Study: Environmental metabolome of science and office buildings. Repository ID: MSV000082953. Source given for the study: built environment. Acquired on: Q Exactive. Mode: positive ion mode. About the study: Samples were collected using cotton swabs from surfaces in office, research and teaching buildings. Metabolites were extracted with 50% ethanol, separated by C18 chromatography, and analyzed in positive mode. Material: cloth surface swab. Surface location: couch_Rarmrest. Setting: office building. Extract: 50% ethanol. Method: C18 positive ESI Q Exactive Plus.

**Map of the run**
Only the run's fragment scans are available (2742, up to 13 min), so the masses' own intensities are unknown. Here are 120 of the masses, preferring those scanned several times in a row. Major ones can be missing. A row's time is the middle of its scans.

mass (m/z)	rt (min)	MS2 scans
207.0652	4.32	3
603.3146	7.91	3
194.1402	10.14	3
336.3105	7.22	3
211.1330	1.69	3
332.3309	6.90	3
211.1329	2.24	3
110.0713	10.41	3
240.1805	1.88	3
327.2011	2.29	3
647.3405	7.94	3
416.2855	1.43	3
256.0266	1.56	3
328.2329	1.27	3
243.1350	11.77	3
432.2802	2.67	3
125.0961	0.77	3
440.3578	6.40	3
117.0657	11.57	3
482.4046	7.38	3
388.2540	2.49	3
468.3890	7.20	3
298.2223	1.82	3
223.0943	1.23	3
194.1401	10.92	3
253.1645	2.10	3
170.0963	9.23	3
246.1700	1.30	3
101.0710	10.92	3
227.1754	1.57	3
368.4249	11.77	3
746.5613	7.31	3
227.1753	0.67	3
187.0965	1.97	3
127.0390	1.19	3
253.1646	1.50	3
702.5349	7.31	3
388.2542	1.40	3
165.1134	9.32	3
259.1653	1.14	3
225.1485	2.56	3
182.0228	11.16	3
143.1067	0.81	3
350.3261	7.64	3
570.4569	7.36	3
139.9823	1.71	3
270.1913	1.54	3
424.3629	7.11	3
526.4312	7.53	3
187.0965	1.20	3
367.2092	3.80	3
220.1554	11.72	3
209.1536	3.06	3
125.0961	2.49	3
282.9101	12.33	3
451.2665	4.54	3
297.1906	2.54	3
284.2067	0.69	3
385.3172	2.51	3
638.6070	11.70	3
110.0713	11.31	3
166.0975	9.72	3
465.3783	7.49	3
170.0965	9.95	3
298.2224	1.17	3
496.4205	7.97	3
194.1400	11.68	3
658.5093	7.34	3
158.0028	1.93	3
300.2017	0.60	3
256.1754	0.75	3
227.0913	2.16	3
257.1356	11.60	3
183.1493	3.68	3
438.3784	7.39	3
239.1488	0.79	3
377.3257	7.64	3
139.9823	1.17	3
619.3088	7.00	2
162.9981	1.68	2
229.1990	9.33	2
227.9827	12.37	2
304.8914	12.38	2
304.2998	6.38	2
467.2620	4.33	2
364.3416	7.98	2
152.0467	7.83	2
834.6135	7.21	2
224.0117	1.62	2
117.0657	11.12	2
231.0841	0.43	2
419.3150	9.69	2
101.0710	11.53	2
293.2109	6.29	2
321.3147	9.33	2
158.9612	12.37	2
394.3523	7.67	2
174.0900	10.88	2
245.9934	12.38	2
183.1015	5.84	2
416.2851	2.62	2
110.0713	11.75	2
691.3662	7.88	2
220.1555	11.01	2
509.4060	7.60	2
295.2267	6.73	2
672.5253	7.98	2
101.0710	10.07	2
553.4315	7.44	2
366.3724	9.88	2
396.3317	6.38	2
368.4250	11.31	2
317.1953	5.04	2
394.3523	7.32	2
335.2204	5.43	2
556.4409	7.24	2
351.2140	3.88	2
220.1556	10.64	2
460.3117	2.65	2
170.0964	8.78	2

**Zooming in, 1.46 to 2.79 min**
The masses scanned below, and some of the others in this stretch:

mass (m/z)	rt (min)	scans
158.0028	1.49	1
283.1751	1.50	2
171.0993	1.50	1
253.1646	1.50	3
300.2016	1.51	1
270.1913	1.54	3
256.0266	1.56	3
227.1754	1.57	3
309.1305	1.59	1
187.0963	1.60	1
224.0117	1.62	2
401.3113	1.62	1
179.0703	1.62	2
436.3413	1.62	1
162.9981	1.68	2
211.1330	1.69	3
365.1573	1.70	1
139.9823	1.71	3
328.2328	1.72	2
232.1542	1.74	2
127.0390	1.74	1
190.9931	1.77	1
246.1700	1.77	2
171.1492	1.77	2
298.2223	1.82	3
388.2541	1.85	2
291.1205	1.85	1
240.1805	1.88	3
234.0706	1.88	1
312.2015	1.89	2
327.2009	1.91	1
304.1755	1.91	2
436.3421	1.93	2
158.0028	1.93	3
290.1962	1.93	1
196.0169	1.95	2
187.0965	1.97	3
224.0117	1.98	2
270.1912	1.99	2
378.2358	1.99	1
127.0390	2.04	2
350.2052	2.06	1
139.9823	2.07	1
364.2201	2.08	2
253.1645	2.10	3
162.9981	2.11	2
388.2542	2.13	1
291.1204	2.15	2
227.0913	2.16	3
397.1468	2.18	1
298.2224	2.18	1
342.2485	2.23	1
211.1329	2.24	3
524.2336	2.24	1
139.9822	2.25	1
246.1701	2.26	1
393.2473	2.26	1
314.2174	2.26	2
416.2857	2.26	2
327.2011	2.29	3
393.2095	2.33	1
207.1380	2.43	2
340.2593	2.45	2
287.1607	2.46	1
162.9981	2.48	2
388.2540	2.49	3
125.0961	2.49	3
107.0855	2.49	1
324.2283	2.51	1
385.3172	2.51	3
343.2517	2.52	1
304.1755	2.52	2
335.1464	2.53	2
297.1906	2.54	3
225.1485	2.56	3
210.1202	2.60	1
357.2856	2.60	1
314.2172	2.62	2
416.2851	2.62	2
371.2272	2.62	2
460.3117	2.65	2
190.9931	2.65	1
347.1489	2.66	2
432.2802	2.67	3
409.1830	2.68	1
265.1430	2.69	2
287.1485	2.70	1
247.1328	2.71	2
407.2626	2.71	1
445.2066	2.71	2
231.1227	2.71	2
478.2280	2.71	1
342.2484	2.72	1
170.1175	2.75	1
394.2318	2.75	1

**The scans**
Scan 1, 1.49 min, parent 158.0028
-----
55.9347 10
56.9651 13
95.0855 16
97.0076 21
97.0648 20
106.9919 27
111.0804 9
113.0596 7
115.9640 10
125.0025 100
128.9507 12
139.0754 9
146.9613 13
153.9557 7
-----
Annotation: Not annotated.

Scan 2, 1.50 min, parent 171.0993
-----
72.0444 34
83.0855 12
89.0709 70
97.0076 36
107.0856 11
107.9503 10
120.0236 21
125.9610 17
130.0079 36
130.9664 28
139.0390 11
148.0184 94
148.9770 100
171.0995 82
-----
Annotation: Not annotated.

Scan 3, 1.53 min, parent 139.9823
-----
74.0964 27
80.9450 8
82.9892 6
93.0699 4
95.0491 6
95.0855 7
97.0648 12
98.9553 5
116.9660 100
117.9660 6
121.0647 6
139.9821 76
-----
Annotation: No confident match or formula.

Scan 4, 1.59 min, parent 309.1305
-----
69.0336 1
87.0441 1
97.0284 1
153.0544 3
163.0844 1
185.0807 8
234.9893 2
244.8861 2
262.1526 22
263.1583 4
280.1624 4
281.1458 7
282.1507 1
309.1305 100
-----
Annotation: Best ion formula, uncertain: C14H22NaO6+. A better scan would help confirm this.

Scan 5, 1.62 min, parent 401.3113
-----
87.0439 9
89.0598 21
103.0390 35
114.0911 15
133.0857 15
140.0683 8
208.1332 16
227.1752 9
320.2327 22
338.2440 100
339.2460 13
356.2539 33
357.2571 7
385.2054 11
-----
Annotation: Losses from the precursor: C2H7N to 356.2539. Low-mass fragments fit 133.0857 C6H13O3+, 114.0911 C6H12NO+, 103.0390 C4H7O3+, 89.0598 C4H9O2+, 87.0439 C4H7O2+.

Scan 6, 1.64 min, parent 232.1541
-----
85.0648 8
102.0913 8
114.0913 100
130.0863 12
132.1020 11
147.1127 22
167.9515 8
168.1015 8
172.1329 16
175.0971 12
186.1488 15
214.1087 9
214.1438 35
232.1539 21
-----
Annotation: The ion is C11H22NO4+.
Annotated peaks: 232.1539 precursor; 214.1438 C11H20NO3+ loss of H2O; 186.1488 C10H20NO2+ loss of CH2O2; 175.0971 C8H15O4+ loss of C3H7N; 172.1329 C9H18NO2+ loss of C2H4O2; 168.1015 C9H14NO2+; 132.1020 C6H14NO2+; 130.0863 C6H12NO2+; 114.0913 C6H12NO+; 102.0913 C5H12NO+; 85.0648 C5H9O+

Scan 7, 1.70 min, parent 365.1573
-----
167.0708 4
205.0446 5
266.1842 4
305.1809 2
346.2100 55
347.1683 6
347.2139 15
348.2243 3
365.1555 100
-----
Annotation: Best ion formula, uncertain: C14H30KO8+. Another ion of the same compound would help confirm this.

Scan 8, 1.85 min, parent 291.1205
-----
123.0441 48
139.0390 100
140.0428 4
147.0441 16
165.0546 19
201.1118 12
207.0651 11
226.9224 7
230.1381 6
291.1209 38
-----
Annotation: Best ion formula, uncertain: C14H20NaO5+. This spectrum alone may not be enough to confirm it.
Annotated peaks: 291.1209 precursor; 207.0651 C11H11O4+; 201.1118 C10H17O4+ loss of C4H3NaO; 165.0546 C9H9O3+; 147.0441 C9H7O2+; 139.0390 C7H7O3+; 123.0441 C7H7O2+

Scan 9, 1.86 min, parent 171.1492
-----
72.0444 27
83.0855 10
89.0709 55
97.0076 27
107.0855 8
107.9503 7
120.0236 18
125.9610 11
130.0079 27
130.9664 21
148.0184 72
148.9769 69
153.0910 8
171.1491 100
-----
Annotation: The ion is C9H19N2O+. A better scan would help confirm this. Some main peaks are unassigned, so the spectrum may be mixed.

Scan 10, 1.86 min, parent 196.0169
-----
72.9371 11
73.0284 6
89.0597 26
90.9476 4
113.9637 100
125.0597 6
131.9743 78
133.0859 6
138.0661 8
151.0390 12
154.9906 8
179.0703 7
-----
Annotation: Likely iron adduct ion: FeC6H10N3O+.

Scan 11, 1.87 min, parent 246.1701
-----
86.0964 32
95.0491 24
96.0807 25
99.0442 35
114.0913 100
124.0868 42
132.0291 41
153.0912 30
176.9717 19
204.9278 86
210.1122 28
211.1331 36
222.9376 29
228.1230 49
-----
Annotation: Best ion formula, uncertain: C12H24NO4+.
Annotated peaks: 211.1331 C12H19O3+ loss of H2O + NH3; 153.0912 C9H13O2+; 99.0442 C5H7O2+; 95.0491 C6H7O+

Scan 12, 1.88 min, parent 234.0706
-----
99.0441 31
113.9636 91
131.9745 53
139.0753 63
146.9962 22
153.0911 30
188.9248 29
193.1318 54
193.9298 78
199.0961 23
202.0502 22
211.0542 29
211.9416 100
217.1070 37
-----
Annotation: No confident match or formula.

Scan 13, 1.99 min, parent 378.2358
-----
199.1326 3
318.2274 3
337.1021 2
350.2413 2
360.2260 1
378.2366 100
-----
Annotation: Best ion formula, uncertain: C18H33N3NaO4+.
Annotated peaks: 378.2366 precursor; 360.2260 C18H31N3NaO3+ loss of H2O; 350.2413 C17H33N3NaO3+ loss of CO; 199.1326 C11H19O3+

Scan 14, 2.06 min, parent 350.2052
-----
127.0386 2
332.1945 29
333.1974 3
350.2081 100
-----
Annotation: Losses from the precursor: H2O to 332.1945. Low-mass fragments fit 127.0386 C6H7O3+. Ranked ion formulas (unconfirmed): C16H29N3NaO4+ 0.25.

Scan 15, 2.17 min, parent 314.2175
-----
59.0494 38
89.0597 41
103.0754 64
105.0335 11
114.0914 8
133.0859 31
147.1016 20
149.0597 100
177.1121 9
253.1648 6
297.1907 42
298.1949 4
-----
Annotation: Likely hexaethylene glycol monomethyl ether, COCCOCCOCCOCCOCCOCCO (C13H28O7, [M+NH4]+). Class: Organooxygen compounds.
Annotated peaks: 297.1907 C13H29O7+ loss of NH3; 253.1648 C11H25O6+ loss of C2H7NO; 149.0597 C9H9O2+; 147.1016 C7H15O3+ from *CCOCCOCCOC; 133.0859 C6H13O3+; 105.0335 C7H5O+; 103.0754 C5H11O2+ from *CCOCCOC; 89.0597 C4H9O2+; 59.0494 C3H7O+
Candidates for C13H28O7 [M+NH4]+, with the chance of each: hexaethylene glycol monomethyl ether, COCCOCCOCCOCCOCCOCCO, p=72%; not listed, p=28%

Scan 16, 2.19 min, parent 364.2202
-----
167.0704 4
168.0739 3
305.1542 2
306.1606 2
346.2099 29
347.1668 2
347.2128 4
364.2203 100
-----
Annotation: Losses from the precursor: H2O to 346.2099. Low-mass fragments fit 167.0704 C9H11O3+. Ranked ion formulas (unconfirmed): C17H31N3NaO4+ 0.30.

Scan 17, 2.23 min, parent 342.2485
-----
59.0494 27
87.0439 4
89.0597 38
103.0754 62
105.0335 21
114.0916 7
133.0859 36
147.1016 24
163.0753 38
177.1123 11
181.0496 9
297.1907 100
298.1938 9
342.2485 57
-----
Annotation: Likely formula C15H32O7 ([M+NH4]+, ion C15H36NO7+).
Annotated peaks: 342.2485 precursor; 297.1907 C13H29O7+ loss of C2H7N; 177.1123 C8H17O4+; 163.0753 C10H11O2+; 147.1016 C7H15O3+; 133.0859 C6H13O3+; 105.0335 C7H5O+; 103.0754 C5H11O2+; 89.0597 C4H9O2+; 87.0439 C4H7O2+; 59.0494 C3H7O+

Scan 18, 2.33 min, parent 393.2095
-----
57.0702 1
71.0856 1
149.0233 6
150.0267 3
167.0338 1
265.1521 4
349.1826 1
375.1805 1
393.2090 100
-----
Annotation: Likely Octaethylene glycol, OCCOCCOCCOCCOCCOCCOCCOCCO (C16H34O9, [M+Na]+). Class: Organooxygen compounds. Another ion of the same compound would help confirm this.
Annotated peaks: 393.2090 precursor; 349.1826 C14H30NaO8+ loss of C2H4O; 167.0338 C8H7O4+; 149.0233 C8H5O3+; 71.0856 C5H11+; 57.0702 C4H9+

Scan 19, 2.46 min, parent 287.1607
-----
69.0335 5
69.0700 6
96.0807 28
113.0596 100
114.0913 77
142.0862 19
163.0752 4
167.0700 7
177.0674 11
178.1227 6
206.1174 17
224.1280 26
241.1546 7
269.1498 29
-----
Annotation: Best ion formula, uncertain: C13H23N2O5+.
Annotated peaks: 269.1498 C13H21N2O4+ loss of H2O; 241.1546 C12H21N2O3+ loss of CH2O2; 224.1280 C12H18NO3+ loss of CH5NO2; 206.1174 C12H16NO2+; 178.1227 C11H16NO+; 167.0700 C9H11O3+; 163.0752 C10H11O2+; 142.0862 C7H12NO2+; 114.0913 C6H12NO+; 113.0596 C6H9O2+; 96.0807 C6H10N+; 69.0700 C5H9+; 69.0335 C4H5O+

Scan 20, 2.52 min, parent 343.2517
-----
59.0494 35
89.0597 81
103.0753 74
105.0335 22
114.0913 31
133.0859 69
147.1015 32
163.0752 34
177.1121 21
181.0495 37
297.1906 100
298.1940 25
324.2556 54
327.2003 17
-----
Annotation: Low-mass fragments fit 133.0859 C6H13O3+, 114.0913 C6H12NO+, 103.0753 C5H11O2+, 89.0597 C4H9O2+, 59.0494 C3H7O+.

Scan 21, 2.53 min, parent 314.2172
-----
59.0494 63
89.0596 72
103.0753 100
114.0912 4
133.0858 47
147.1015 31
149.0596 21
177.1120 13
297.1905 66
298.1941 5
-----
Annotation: Likely hexaethylene glycol monomethyl ether, COCCOCCOCCOCCOCCOCCO (C13H28O7, [M+NH4]+).
Annotated peaks: 297.1905 C13H29O7+ loss of NH3; 149.0596 C9H9O2+; 147.1015 C7H15O3+ from *CCOCCOCCOC; 133.0858 C6H13O3+; 103.0753 C5H11O2+ from *CCOCCOC; 89.0596 C4H9O2+; 59.0494 C3H7O+
Candidates for C13H28O7 [M+NH4]+, with the chance of each: hexaethylene glycol monomethyl ether, COCCOCCOCCOCCOCCOCCO, p=78%; not listed, p=22%

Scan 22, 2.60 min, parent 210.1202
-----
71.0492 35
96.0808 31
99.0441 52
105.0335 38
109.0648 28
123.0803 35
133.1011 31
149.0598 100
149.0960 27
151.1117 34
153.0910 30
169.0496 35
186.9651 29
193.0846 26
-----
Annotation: Low-mass fragments fit 133.1011 C10H13+, 99.0441 C5H7O2+, 96.0808 C6H10N+, 71.0492 C4H7O+.

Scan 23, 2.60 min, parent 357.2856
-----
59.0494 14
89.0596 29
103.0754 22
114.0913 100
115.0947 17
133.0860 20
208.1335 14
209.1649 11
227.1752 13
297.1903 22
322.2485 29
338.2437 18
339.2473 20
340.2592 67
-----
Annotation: Best ion formula, uncertain: C18H37N4O3+.
Annotated peaks: 340.2592 C18H34N3O3+ loss of NH3; 322.2485 C18H32N3O2+ loss of H2O + NH3; 227.1752 C12H23N2O2+; 209.1649 C12H21N2O+; 114.0913 C6H12NO+; 103.0754 C5H11O2+; 59.0494 C3H7O+
Candidates, with the chance of each: O=C1CCCCCNC(=O)CCCCCNC(=O)CCCCCN1 as [M+NH4]+, p=22%; NCCCCCC(=O)NCCCCCC(=O)NCCCCCC(N)=O as [M+H]+ (in silico), p=3%; not listed, p=75%

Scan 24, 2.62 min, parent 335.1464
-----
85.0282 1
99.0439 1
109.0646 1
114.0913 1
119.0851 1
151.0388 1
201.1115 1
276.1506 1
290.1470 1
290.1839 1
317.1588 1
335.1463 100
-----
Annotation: Comes out with scan 21, and the two masses fit one molecule, C13H28O7, as [M+NH4]+ there and [M+K]+ here. From this scan alone: Best ion formula, uncertain: C16H24NaO6+. Another ion of the same compound would help confirm this.

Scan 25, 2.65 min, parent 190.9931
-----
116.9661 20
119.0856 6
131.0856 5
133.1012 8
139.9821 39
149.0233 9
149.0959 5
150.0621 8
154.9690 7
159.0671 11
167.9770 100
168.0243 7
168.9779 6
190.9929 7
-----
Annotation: Reads as inorganic or metal-containing ion.

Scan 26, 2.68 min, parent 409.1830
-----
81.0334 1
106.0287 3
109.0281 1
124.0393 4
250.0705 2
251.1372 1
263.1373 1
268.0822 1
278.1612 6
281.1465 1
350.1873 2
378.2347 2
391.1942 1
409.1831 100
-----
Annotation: The ion is C16H34KO9+. Another ion of the same compound would help confirm this.

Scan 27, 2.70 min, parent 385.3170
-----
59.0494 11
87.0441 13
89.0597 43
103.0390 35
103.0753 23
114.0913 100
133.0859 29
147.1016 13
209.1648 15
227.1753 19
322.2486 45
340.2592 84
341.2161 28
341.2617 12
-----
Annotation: Losses from the precursor: C2H7N to 340.2592. Low-mass fragments fit 147.1016 C7H15O3+, 133.0859 C6H13O3+, 114.0913 C6H12NO+, 103.0753 C5H11O2+, 103.0390 C4H7O3+, 89.0597 C4H9O2+, 87.0441 C4H7O2+, 59.0494 C3H7O+.

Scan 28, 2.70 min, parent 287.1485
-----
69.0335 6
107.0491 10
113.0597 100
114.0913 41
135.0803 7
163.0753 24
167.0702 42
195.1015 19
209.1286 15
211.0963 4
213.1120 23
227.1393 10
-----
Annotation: Likely formula C14H22O6 ([M+H]+, ion C14H23O6+). A better scan would help confirm this.
Annotated peaks: 213.1120 C11H17O4+ loss of C3H6O2; 211.0963 C11H15O4+ loss of C3H8O2; 195.1015 C11H15O3+ loss of C3H8O3; 167.0702 C9H11O3+; 135.0803 C9H11O+; 113.0597 C6H9O2+; 107.0491 C7H7O+; 69.0335 C4H5O+
Candidates for C14H22O6 [M+H]+, with the chance of each: C=C(C)C(=O)OCCOCCOCCOC(=O)C(=C)C, p=38%; not listed, p=62%

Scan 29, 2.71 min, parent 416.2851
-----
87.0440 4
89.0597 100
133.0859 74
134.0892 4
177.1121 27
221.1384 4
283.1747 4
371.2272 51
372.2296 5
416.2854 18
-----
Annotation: Likely formula C18H38O9 ([M+NH4]+, ion C18H42NO9+).
Annotated peaks: 416.2854 precursor; 371.2272 C16H35O9+ loss of C2H7N; 283.1747 C12H27O7+; 221.1384 C10H21O5+; 177.1121 C8H17O4+; 133.0859 C6H13O3+; 89.0597 C4H9O2+; 87.0440 C4H7O2+
Candidates for C18H38O9 [M+NH4]+, with the chance of each: 3,6,9,12,15,18,21,24-octaoxahexacosan-1-ol, CCOCCOCCOCCOCCOCCOCCOCCOCCO, p=41%; not listed, p=59%

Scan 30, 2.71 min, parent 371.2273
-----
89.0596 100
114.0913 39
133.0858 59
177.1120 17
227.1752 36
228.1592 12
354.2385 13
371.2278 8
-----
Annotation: Best ion formula, uncertain: C16H35O9+. May be an in-source fragment.
Annotated peaks: 371.2278 precursor; 177.1120 C8H17O4+; 133.0858 C6H13O3+; 89.0596 C4H9O2+

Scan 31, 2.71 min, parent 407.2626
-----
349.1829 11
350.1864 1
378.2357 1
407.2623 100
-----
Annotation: Best ion formula, uncertain: C19H36N4NaO4+. Another ion of the same compound would help confirm this.

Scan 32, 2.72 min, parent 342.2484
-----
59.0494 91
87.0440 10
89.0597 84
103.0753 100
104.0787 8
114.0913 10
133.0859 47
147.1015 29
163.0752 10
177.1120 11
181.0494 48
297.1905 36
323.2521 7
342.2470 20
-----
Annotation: Likely formula C15H32O7 ([M+NH4]+, ion C15H36NO7+).
Annotated peaks: 342.2470 precursor; 297.1905 C13H29O7+ loss of C2H7N; 177.1120 C8H17O4+; 163.0752 C10H11O2+; 147.1015 C7H15O3+; 133.0859 C6H13O3+; 103.0753 C5H11O2+; 89.0597 C4H9O2+; 87.0440 C4H7O2+; 59.0494 C3H7O+

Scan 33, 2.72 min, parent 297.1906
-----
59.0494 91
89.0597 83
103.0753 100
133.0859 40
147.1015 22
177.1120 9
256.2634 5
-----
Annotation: Appears at about the same time as scan 21, and together they fit one molecule, C13H28O7, as [M+NH4]+ there and [M+H]+ here. Likely hexaethylene glycol monomethyl ether, COCCOCCOCCOCCOCCOCCO (C13H28O7, [M+H]+). Class: Organooxygen compounds.
Annotated peaks: 177.1120 C8H17O4+; 147.1015 C7H15O3+ from *CCOCCOCCOC; 133.0859 C6H13O3+; 103.0753 C5H11O2+ from *CCOCCOC; 89.0597 C4H9O2+; 59.0494 C3H7O+
Candidates for C13H28O7 [M+H]+, with the chance of each: hexaethylene glycol monomethyl ether, COCCOCCOCCOCCOCCOCCO, p=70%; not listed, p=30%

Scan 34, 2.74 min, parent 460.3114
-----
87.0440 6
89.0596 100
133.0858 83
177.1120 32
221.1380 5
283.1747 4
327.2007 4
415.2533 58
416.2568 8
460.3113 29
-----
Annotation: Tentatively PEG-10EO, CCOCCOCCOCCOCCOCCOCCOCCOCCOCCO (C20H42O10, [M+NH4]+).
Annotated peaks: 460.3113 precursor; 415.2533 C18H39O10+ loss of C2H7N; 327.2007 C14H31O8+; 283.1747 C12H27O7+; 221.1380 C10H21O5+; 177.1120 C8H17O4+; 133.0858 C6H13O3+; 89.0596 C4H9O2+; 87.0440 C4H7O2+
Candidates for C20H42O10 [M+NH4]+, with the chance of each: PEG-10EO, CCOCCOCCOCCOCCOCCOCCOCCOCCOCCO, p=55%; not listed, p=45%

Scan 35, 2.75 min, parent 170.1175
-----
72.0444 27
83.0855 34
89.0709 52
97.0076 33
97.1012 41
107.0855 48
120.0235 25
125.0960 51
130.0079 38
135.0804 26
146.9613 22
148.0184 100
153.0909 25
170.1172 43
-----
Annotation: The ion is C9H16NO2+.
Annotated peaks: 170.1172 precursor; 153.0909 C9H13O2+ loss of NH3; 135.0804 C9H11O+ loss of H2O + NH3; 125.0960 C8H13O+ loss of CH3NO; 107.0855 C8H11+ loss of CH5NO2; 97.1012 C7H13+ loss of C2H3NO2; 83.0855 C6H11+ loss of C3H5NO2; 72.0444 C3H6NO+ loss of C6H10O

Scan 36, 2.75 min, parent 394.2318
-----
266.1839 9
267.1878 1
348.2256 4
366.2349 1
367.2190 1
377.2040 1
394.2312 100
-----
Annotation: Best ion formula, uncertain: C18H33N3NaO5+. Another ion of the same compound would help confirm this.
Annotated peaks: 394.2312 precursor; 377.2040 C18H30N2NaO5+ loss of NH3; 367.2190 C17H32N2NaO5+ loss of HCN; 348.2256 C17H31N3NaO3+ loss of CH2O2; 266.1839 C12H25N3NaO2+

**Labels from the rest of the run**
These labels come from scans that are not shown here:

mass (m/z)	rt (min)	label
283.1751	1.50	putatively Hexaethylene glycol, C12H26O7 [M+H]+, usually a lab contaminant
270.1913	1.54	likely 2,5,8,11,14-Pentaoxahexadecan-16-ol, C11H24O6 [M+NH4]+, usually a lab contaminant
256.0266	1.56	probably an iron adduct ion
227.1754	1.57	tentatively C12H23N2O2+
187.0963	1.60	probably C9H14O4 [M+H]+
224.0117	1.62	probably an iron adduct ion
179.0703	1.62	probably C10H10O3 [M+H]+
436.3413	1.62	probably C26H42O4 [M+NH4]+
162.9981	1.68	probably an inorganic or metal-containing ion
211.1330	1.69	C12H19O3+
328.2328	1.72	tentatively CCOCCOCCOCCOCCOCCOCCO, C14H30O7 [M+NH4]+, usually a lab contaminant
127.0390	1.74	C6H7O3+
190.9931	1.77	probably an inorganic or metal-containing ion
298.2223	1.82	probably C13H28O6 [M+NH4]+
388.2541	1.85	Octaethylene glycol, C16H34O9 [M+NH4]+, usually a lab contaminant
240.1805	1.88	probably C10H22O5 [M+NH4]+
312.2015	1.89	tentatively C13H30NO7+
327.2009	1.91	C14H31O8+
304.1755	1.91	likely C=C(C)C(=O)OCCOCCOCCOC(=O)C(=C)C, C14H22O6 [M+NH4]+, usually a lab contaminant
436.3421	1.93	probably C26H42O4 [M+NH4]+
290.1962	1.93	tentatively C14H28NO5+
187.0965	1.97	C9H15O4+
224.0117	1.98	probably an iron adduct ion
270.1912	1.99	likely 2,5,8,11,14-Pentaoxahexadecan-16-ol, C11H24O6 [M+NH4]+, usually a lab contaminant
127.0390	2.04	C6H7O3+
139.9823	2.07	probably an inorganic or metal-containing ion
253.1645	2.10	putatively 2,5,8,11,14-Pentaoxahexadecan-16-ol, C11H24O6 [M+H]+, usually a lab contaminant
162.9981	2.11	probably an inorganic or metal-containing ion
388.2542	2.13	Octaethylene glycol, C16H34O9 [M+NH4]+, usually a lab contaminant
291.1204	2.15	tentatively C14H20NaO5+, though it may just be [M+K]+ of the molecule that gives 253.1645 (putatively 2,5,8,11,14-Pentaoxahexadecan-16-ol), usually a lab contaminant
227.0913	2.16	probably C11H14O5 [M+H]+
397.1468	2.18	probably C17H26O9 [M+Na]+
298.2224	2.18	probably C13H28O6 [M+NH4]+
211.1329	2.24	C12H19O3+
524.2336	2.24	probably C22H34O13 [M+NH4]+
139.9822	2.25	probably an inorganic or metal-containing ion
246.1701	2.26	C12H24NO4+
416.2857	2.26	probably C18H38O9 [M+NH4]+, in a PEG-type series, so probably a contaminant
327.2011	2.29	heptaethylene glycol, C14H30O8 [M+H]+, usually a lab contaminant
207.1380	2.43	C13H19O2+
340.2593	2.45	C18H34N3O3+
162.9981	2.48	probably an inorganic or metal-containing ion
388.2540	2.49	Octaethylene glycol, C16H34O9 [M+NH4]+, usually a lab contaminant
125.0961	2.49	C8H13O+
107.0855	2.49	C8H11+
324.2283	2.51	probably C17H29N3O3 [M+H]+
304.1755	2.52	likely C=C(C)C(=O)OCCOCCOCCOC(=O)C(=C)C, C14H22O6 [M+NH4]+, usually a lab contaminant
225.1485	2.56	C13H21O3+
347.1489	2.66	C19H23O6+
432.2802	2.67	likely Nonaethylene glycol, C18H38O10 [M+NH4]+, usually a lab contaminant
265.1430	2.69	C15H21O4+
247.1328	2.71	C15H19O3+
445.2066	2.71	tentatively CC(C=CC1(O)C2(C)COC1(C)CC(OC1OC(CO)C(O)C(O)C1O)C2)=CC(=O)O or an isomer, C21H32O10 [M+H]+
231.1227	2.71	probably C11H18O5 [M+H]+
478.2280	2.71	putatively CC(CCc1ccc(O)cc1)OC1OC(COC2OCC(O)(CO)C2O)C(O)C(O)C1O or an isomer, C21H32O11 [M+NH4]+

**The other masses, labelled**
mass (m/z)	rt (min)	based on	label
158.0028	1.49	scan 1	unassigned
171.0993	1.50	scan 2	unassigned
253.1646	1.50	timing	probably [M+H]+ of the molecule that gives 270.1913 (likely 2,5,8,11,14-Pentaoxahexadecan-16-ol), usually a lab contaminant
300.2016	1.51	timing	probably [M+NH4]+ of the molecule that gives 283.1751 (putatively Hexaethylene glycol), usually a lab contaminant
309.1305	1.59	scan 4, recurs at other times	tentatively C14H22NaO6+ (perhaps background, or a peak's tail)
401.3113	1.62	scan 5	unassigned
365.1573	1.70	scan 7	tentatively C14H30KO8+
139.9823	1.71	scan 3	unassigned
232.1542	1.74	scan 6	C11H22NO4+
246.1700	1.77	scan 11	tentatively C12H24NO4+
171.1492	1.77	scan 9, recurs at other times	probably C9H19N2O+ (the spectrum may be mixed) (perhaps background, or a peak's tail)
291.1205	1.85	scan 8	tentatively C14H20NaO5+
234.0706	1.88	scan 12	unassigned
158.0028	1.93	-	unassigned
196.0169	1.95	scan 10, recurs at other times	probably an iron adduct ion (perhaps background, or a peak's tail)
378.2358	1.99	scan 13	tentatively C18H33N3NaO4+
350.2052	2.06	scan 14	unassigned
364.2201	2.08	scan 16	unassigned
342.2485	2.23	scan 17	probably C15H32O7 [M+NH4]+
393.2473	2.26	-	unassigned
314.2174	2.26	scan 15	likely hexaethylene glycol monomethyl ether, C13H28O7 [M+NH4]+, usually a lab contaminant
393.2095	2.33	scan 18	likely Octaethylene glycol, C16H34O9 [M+Na]+, usually a lab contaminant
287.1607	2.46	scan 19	tentatively C13H23N2O5+
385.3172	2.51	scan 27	unassigned
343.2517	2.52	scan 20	unassigned
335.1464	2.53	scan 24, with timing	tentatively C16H24NaO6+, though it may just be [M+K]+ of the molecule that gives 297.1906 (likely hexaethylene glycol monomethyl ether), usually a lab contaminant
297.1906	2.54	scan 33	likely hexaethylene glycol monomethyl ether, C13H28O7 [M+H]+, usually a lab contaminant
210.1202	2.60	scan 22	unassigned
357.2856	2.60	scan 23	tentatively C18H37N4O3+
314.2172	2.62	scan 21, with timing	probably [M+NH4]+ of the molecule that gives 297.1906 (likely hexaethylene glycol monomethyl ether), usually a lab contaminant
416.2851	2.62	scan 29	probably C18H38O9 [M+NH4]+, in a PEG-type series, so probably a contaminant
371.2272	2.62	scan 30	tentatively C16H35O9+, in a PEG-type series, so probably a contaminant
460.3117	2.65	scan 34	tentatively PEG-10EO, C20H42O10 [M+NH4]+, usually a lab contaminant
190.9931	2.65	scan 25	probably an inorganic or metal-containing ion
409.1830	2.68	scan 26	probably C16H34KO9+
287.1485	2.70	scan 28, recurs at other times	probably C14H22O6 [M+H]+ (perhaps background, or a peak's tail)
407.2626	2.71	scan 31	tentatively C19H36N4NaO4+
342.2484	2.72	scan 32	probably C15H32O7 [M+NH4]+
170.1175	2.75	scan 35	C9H16NO2+
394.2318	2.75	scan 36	tentatively C18H33N3NaO5+

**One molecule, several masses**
- At 1.50 min, 2 masses probably come from one molecule, putatively Hexaethylene glycol (C12H26O7), usually a lab contaminant: 283.1751 [M+H]+ and 300.2016 [M+NH4]+.
- At 1.54 min, 2 masses probably come from one molecule, likely 2,5,8,11,14-Pentaoxahexadecan-16-ol (C11H24O6), usually a lab contaminant: 270.1913 [M+NH4]+ and 253.1646 [M+H]+.
- At 2.54 min, 2 masses probably come from one molecule, likely hexaethylene glycol monomethyl ether (C13H28O7), usually a lab contaminant: 297.1906 [M+H]+ and 314.2172 [M+NH4]+.